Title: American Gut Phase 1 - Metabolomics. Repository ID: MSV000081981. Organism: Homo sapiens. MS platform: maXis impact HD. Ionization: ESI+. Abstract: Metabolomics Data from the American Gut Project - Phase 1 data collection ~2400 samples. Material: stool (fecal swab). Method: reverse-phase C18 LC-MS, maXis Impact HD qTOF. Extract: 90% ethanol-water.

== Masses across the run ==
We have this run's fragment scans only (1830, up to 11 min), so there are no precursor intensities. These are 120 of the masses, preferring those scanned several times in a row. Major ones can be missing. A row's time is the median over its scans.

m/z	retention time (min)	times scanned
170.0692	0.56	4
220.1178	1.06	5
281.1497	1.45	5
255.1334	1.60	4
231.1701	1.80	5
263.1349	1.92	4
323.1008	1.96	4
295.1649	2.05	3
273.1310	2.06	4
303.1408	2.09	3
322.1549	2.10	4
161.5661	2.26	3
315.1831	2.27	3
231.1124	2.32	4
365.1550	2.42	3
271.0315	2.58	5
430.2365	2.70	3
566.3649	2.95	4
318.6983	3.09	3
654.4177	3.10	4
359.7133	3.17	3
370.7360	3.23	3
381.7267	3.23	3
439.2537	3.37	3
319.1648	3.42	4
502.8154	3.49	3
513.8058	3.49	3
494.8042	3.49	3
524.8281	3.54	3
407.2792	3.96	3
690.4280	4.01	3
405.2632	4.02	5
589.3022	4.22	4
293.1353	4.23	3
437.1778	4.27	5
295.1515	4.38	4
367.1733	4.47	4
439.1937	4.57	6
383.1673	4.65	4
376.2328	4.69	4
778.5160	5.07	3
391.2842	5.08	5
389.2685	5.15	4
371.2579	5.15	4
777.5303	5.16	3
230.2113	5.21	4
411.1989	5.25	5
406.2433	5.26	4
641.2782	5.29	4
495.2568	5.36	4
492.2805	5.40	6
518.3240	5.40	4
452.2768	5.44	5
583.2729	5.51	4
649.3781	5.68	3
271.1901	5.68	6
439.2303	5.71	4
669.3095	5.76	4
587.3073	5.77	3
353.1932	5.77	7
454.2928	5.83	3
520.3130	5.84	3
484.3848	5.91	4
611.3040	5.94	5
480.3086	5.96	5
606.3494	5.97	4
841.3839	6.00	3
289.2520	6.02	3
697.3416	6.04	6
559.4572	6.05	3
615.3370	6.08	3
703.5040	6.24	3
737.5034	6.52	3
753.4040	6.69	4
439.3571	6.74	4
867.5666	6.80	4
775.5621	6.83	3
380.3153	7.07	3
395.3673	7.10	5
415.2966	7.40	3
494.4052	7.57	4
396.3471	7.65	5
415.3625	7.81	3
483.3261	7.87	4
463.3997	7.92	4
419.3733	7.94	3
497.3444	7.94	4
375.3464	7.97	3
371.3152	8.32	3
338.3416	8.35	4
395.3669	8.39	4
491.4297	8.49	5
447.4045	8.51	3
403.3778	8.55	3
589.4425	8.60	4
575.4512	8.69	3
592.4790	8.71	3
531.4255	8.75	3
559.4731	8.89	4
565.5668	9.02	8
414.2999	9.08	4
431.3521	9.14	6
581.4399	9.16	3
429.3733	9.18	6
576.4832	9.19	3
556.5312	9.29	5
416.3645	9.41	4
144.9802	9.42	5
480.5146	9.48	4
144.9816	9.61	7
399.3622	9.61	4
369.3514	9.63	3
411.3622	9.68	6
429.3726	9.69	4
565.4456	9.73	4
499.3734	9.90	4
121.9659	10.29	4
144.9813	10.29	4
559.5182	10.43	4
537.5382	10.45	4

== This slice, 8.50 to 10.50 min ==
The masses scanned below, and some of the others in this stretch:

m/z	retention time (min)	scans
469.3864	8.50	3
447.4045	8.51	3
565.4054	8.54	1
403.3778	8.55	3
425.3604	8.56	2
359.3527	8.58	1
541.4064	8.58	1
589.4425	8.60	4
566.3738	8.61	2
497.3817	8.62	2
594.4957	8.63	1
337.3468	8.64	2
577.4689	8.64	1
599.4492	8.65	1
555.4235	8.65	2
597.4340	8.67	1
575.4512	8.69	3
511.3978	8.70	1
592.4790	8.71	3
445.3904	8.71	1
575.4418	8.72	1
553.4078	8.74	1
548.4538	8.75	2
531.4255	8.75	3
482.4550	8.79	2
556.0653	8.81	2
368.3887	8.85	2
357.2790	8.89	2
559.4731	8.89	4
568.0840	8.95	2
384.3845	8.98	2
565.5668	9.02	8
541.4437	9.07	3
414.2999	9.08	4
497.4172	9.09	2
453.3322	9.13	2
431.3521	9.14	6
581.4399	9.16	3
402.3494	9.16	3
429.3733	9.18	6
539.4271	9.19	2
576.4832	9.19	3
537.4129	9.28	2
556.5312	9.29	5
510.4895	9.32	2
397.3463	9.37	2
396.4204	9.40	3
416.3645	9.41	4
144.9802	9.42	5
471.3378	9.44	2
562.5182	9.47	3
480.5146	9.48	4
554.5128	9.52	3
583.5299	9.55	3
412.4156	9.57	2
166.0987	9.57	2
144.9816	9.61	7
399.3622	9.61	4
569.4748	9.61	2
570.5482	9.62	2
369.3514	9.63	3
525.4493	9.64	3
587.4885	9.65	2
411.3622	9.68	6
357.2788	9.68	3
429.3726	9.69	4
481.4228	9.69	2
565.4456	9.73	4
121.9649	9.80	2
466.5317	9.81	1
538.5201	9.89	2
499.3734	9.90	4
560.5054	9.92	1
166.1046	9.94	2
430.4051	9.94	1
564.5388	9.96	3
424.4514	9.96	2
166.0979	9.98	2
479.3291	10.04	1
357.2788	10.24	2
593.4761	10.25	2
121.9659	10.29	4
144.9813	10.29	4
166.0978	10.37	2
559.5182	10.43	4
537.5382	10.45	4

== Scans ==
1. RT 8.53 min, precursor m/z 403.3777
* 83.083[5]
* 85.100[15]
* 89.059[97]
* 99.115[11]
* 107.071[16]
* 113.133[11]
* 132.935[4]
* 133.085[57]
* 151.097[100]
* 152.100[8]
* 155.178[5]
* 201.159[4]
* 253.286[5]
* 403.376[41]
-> Likely formula C24H50O4 ([M+H]+, ion C24H51O4+). This scan alone may not settle the call. Confidence 0.87.
Candidates for C24H50O4 [M+H]+, with the chance of each: 0.31 2-[2-(2-octadecoxyethoxy)ethoxy]ethanol, CCCCCCCCCCCCCCCCCCOCCOCCOCCO; 0.69 something else
Fragment ions: m/z 85.100 C6H13+; m/z 107.071 C4H11O3+; m/z 113.133 C8H17+; m/z 151.097 C6H15O4+; m/z 155.178 C11H23+; m/z 403.376 C24H51O4+ precursor

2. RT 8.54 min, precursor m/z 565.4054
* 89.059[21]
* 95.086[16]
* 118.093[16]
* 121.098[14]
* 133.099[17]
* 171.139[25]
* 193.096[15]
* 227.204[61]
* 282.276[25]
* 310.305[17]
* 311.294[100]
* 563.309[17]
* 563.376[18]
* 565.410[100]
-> By mass alone: 95.086 C7H11+, 89.059 C4H9O2+.

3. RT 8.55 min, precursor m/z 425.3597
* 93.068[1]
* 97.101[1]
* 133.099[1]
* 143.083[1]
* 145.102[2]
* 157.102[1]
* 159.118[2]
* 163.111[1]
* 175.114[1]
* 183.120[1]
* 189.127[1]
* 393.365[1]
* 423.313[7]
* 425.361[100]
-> Elutes with scan 1, and the two masses fit one molecule, C24H50O4, as [M+H]+ there and [M+Na]+ here. Going by this scan only: Tentative composition C26H49O4+. This scan alone may not settle the call.

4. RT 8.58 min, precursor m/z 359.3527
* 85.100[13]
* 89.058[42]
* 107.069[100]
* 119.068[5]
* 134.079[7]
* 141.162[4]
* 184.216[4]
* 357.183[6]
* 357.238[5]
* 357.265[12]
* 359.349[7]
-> Likely formula C22H46O3 ([M+H]+, ion C22H47O3+). This scan alone may not settle the call. Confidence 0.90.
Candidates for C22H46O3 [M+H]+, with the chance of each: 0.41 2-(2-octadecoxyethoxy)ethanol, CCCCCCCCCCCCCCCCCCOCCOCCO; 0.03 2-[2-(16-methylheptadecoxy)ethoxy]ethanol, CC(C)CCCCCCCCCCCCCCCOCCOCCO; 0.03 2-methoxy-3-octadecoxypropan-1-ol, CCCCCCCCCCCCCCCCCCOCC(CO)OC; 0.53 something else
Fragment ions: m/z 85.100 C6H13+; m/z 107.069 C4H11O3+; m/z 359.349 C22H47O3+ precursor

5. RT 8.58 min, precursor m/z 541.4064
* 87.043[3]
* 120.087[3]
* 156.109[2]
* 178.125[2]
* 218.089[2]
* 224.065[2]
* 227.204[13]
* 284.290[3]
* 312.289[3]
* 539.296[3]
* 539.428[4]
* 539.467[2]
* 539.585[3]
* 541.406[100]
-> Tentative composition C29H58NaO7+. This ion alone may not settle the call.

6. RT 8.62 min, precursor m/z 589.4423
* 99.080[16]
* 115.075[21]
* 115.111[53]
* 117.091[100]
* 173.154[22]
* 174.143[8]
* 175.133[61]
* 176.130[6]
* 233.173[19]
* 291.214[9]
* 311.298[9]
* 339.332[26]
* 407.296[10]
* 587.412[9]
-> Tentative composition C36H61O6+. This scan alone may not settle the call. Confidence 0.83.
Fragment ions: m/z 99.080 C6H11O+; m/z 115.075 C6H11O2+; m/z 115.111 C7H15O+; m/z 117.091 C6H13O2+; m/z 173.154 C10H21O2+; m/z 175.133 C9H19O3+; m/z 233.173 C12H25O4+; m/z 291.214 C15H31O5+

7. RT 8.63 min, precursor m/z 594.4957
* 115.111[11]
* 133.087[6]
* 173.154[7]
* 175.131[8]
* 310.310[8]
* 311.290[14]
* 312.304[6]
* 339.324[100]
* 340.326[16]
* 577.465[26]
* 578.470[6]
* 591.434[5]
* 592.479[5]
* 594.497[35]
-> Likely formula C32H64O8 ([M+NH4]+, ion C32H68NO8+). Much of the strong signal is not assigned to this ion.

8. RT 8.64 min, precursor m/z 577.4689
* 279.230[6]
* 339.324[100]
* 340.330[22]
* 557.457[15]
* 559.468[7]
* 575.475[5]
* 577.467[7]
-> Appears at about the same time as scan 7, and the two masses fit one molecule, C32H64O8, as [M+NH4]+ there and [M+H]+ here. That would make the ion C32H65O8+.
Candidates for C32H64O8 [M+H]+, with the chance of each: 0.15 CCCCCCCCCCCCCCCCCC(=O)OCCCCOCCOCCOCCOCCOCCO; 0.03 CCCCCCCCC=CCCCCCCCCOCCOCCOCCOCCOCCOCCOCCO; 0.82 something else
Fragment ions: m/z 279.230 C18H31O2+; m/z 339.324 C22H43O2+; m/z 577.467 C32H65O8+ precursor

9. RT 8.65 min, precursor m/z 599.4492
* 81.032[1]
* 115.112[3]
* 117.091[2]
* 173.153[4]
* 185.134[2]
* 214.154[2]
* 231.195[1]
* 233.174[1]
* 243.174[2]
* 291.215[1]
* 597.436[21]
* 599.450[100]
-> Comes out with scan 7, and the two masses fit one molecule, C32H64O8, as [M+NH4]+ there and [M+Na]+ here. The ion is then C32H64NaO8+.

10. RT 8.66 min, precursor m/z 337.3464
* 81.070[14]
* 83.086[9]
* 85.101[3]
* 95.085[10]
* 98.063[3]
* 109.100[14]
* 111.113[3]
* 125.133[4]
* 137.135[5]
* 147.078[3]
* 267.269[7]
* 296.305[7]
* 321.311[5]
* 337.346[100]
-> A weak lead: FOH 23:2, C23H44O, [M+H]+.

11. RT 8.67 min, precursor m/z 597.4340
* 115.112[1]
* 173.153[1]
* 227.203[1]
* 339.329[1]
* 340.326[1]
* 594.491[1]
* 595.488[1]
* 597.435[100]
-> Tentative composition C32H62NaO8+. This ion alone may not settle the call.

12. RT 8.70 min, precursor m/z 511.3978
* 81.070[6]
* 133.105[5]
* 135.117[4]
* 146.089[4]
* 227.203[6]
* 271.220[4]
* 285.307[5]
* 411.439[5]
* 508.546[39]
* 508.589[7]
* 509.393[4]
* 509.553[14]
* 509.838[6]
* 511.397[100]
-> Tentative composition C28H56NaO6+. This scan alone may not settle the call.

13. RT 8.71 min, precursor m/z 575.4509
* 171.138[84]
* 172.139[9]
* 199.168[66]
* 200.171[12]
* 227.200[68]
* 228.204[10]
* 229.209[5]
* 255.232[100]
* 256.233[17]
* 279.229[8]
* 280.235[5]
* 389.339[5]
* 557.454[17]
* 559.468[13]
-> Tentative composition C32H63O8+. Confidence 0.64.
Candidates for C32H62O8 [M+H]+, with the chance of each: 0.16 CCCCCCCCCCCCCC(=O)OCCOCCOCCOCCOCCOC(=O)CCCCCCC (in silico); 0.84 something else
Fragment ions: m/z 171.138 C10H19O2+; m/z 199.168 C12H23O2+; m/z 227.200 C14H27O2+; m/z 255.232 C16H31O2+; m/z 279.229 C18H31O2+

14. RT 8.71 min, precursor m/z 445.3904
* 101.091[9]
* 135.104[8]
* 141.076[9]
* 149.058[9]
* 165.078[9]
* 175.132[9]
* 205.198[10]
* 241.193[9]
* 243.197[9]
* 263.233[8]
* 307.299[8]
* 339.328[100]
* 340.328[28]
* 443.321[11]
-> Tentative composition C26H53O5+. This scan alone may not settle the call.

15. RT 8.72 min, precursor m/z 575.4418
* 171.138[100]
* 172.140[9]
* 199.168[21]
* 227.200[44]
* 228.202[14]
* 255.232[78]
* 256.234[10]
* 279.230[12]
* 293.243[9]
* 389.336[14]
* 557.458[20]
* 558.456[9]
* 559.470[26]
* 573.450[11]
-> Tentative formulas, best first: C34H59N2O5+, score 0.30. By mass alone: 171.138 C10H19O2+.

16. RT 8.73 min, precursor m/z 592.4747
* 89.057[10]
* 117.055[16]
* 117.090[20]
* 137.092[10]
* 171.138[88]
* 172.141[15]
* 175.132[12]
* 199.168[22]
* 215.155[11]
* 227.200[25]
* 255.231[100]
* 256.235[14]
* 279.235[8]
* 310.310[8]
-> Tentative formulas, best first: C36H66NO3S+, score 0.66. Top candidate: [M+H]+ of C36H65NO3S. If C36H66NO3S+: assigned ions: 310.310 C20H40NO+, 255.231 C16H31O2+, 227.200 C14H27O2+, 199.168 C12H23O2+, 175.132 C9H19O3+, 171.138 C10H19O2+, 117.090 C6H13O2+, 117.055 C5H9O3+.

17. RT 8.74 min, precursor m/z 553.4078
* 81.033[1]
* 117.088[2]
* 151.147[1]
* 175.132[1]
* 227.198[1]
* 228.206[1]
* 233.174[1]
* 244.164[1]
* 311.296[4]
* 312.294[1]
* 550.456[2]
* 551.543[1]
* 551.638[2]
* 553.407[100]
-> Tentative composition C30H58NaO7+. This scan alone may not settle the call.

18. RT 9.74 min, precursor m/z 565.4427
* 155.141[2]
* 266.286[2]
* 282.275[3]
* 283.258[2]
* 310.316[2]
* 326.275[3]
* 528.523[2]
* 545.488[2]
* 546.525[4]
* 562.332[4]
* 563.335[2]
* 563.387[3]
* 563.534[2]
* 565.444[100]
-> Tentative composition C32H62NaO6+. This ion alone may not settle the call.

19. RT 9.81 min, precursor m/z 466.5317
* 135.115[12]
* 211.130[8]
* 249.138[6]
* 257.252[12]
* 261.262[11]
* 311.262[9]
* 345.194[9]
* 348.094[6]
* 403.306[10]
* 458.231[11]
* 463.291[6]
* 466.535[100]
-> Tentative composition C32H68N+. This scan alone may not settle the call.

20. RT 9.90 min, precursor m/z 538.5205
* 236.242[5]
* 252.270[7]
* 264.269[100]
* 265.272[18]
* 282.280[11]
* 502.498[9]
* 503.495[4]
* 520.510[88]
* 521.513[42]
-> Likely formula C34H67NO3 ([M+H]+, ion C34H68NO3+). This scan alone may not settle the call. Confidence 0.85.
Fragment ions: m/z 264.269 C18H34N+; m/z 502.498 C34H64NO+ (2 H2O lost)

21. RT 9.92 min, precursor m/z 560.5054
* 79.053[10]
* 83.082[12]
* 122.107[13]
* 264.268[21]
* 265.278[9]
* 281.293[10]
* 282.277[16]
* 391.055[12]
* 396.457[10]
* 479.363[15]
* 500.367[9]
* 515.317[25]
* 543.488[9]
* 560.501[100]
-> Ion formula C36H66NO3+; adduct and structure open. This scan alone may not settle the call.

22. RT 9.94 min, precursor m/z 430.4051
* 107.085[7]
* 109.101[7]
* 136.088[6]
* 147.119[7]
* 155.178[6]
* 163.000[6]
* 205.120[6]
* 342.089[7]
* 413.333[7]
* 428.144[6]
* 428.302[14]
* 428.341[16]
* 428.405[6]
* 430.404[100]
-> Tentative composition C29H52NO+. This scan alone may not settle the call.

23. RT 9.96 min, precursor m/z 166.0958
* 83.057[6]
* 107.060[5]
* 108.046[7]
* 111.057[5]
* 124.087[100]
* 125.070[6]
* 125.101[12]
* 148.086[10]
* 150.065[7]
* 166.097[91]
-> Likely formula C8H11N3O ([M+H]+, ion C8H12N3O+).

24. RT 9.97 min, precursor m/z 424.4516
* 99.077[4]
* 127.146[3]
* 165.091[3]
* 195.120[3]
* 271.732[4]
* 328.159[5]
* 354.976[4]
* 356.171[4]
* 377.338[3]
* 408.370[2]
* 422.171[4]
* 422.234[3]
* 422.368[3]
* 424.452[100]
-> Tentative composition C28H58NO+. This scan alone may not settle the call.

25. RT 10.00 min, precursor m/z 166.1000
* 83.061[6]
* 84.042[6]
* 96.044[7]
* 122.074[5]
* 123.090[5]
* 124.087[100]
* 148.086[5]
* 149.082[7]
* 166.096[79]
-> Likely formula C8H11N3O ([M+H]+, ion C8H12N3O+). Confidence 0.81.
Candidates for C8H11N3O [M+H]+, with the chance of each: 0.08 CC(=O)Nc1ccc(C)c(N)n1 (in silico); 0.08 N-(2,4-diaminophenyl)acetamide, CC(=O)Nc1ccc(N)cc1N; 0.04 CC(=O)Nc1nc(N)ccc1C (in silico); 0.04 CC(=O)Nc1cc(C)cc(N)n1 (in silico); 0.76 something else
Fragment ions: m/z 83.061 C4H7N2+ (C4H5NO lost); m/z 96.044 C5H6NO+ (C3H6N2 lost); m/z 124.087 C6H10N3+ (C2H2O lost); m/z 148.086 C8H10N3+ (H2O lost); m/z 166.096 C8H12N3O+ precursor

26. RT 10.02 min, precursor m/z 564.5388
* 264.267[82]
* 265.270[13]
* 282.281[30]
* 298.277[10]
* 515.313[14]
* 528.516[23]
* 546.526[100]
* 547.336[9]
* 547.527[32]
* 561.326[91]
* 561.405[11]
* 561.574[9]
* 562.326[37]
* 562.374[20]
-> Precursor loses H2O to 546.526, 2 H2O to 528.516.

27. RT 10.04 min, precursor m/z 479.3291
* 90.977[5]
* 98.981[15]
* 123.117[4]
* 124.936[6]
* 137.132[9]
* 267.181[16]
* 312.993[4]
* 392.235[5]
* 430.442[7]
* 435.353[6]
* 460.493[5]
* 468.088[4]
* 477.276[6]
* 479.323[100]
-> By mass alone: 137.132 C10H17+, 123.117 C9H15+.

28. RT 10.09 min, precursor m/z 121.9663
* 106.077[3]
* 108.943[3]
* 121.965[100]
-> Reads as inorganic or metal-containing ion. This scan alone may not settle the call. Confidence 0.77.

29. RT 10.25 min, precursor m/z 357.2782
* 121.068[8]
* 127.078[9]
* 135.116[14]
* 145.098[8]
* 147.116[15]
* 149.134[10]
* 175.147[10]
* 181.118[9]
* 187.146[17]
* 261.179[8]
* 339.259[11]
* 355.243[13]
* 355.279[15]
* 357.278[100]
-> Tentative composition C24H37O2+.

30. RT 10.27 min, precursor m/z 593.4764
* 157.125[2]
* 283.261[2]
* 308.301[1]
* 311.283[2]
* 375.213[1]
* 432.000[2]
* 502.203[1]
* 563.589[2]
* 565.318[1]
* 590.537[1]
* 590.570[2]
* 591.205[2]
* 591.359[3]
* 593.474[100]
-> Tentative composition C36H65O6+. This scan alone may not settle the call.

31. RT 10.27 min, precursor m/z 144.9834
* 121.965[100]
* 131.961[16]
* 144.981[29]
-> Reads as inorganic or metal-containing ion. Confidence 0.80.

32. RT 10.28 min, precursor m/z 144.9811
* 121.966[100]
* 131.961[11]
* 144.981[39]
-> Reads as inorganic or metal-containing ion. Confidence 0.80.

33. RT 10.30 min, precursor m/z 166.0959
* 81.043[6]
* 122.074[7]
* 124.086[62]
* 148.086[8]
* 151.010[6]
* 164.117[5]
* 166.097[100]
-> Likely formula C8H11N3O ([M+H]+, ion C8H12N3O+). Confidence 0.84.
Candidates for C8H11N3O [M+H]+, with the chance of each: 0.04 CC(=O)Nc1cc(C)cc(N)n1 (in silico); 0.03 CC(=O)Nc1ccc(C)c(N)n1 (in silico); 0.03 CC(=O)Nc1nc(N)ccc1C (in silico); 0.90 something else
Fragment ions: m/z 124.086 C6H10N3+ (C2H2O lost); m/z 148.086 C8H10N3+ (H2O lost); m/z 166.097 C8H12N3O+ precursor

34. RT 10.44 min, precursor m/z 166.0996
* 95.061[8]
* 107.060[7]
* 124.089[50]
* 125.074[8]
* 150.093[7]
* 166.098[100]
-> Precursor loses C2H2O to 124.089.

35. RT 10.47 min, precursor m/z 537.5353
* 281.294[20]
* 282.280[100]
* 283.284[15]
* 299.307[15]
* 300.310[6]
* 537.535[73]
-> Ion formula C34H69N2O2+; adduct and structure open. This scan alone may not settle the call.

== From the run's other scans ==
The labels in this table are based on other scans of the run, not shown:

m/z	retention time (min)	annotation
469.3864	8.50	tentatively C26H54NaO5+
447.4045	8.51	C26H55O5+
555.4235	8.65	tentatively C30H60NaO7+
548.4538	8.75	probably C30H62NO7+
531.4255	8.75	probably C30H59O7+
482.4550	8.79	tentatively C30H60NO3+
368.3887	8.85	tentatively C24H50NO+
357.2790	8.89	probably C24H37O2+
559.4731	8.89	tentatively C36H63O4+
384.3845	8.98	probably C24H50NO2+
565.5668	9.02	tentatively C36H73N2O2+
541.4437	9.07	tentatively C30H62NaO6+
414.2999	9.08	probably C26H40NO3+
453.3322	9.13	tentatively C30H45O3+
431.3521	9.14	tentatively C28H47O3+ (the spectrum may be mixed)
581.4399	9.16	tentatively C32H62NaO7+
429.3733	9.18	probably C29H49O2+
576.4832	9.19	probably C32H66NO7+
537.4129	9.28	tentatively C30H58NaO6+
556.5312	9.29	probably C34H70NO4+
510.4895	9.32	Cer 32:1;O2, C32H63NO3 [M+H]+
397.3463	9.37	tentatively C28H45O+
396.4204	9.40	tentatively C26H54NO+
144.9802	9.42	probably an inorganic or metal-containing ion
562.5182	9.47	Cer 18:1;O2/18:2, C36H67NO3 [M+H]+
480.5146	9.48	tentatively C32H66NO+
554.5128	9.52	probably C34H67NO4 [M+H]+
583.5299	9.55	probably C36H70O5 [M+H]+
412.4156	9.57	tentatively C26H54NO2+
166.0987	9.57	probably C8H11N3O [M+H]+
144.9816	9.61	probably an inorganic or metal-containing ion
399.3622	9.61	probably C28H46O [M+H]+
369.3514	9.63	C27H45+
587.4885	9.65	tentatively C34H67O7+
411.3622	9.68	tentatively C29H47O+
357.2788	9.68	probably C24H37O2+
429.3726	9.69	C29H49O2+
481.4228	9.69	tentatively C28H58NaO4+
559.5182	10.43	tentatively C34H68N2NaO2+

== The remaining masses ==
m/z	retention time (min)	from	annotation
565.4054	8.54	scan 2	not assigned
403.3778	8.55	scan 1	probably C24H50O4 [M+H]+
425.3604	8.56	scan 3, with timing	tentatively C26H49O4+, though it may just be [M+Na]+ of the molecule that gives 403.3778 (C24H50O4)
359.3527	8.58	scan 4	probably C22H46O3 [M+H]+
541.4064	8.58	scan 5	tentatively C29H58NaO7+
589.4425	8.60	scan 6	tentatively C36H61O6+
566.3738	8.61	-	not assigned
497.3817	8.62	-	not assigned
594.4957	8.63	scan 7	probably C32H64O8 [M+NH4]+ (the spectrum may be mixed)
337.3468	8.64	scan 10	tentatively FOH 23:2, C23H44O [M+H]+
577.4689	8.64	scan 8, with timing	probably [M+H]+ of the molecule that gives 594.4957 (C32H64O8)
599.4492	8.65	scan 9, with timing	probably [M+Na]+ of the molecule that gives 594.4957 (C32H64O8)
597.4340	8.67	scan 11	tentatively C32H62NaO8+
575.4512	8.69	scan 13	tentatively C32H63O8+
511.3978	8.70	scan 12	tentatively C28H56NaO6+
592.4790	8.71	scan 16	not assigned
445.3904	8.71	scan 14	tentatively C26H53O5+
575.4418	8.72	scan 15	not assigned
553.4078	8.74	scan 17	tentatively C30H58NaO7+
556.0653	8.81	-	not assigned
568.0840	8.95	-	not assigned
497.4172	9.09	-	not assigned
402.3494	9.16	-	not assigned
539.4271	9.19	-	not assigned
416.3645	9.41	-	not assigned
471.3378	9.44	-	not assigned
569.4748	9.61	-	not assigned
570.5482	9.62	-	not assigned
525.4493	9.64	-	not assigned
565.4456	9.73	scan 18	tentatively C32H62NaO6+
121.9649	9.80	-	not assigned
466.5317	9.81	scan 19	tentatively C32H68N+
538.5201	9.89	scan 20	probably C34H67NO3 [M+H]+
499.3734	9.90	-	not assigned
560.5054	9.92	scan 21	probably C36H66NO3+
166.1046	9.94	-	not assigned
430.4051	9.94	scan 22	tentatively C29H52NO+
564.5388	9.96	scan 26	not assigned
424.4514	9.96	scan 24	tentatively C28H58NO+
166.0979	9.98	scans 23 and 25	probably C8H11N3O [M+H]+
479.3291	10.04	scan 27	not assigned
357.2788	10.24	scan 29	tentatively C24H37O2+
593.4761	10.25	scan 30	tentatively C36H65O6+
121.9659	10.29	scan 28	probably an inorganic or metal-containing ion
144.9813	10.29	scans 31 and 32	probably an inorganic or metal-containing ion
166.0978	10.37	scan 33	probably C8H11N3O [M+H]+
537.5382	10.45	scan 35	probably C34H69N2O2+

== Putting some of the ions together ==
- At 8.63 min, 3 masses probably come from one molecule, C32H64O8: 594.4957 [M+NH4]+, 577.4689 [M+H]+ and 599.4492 [M+Na]+.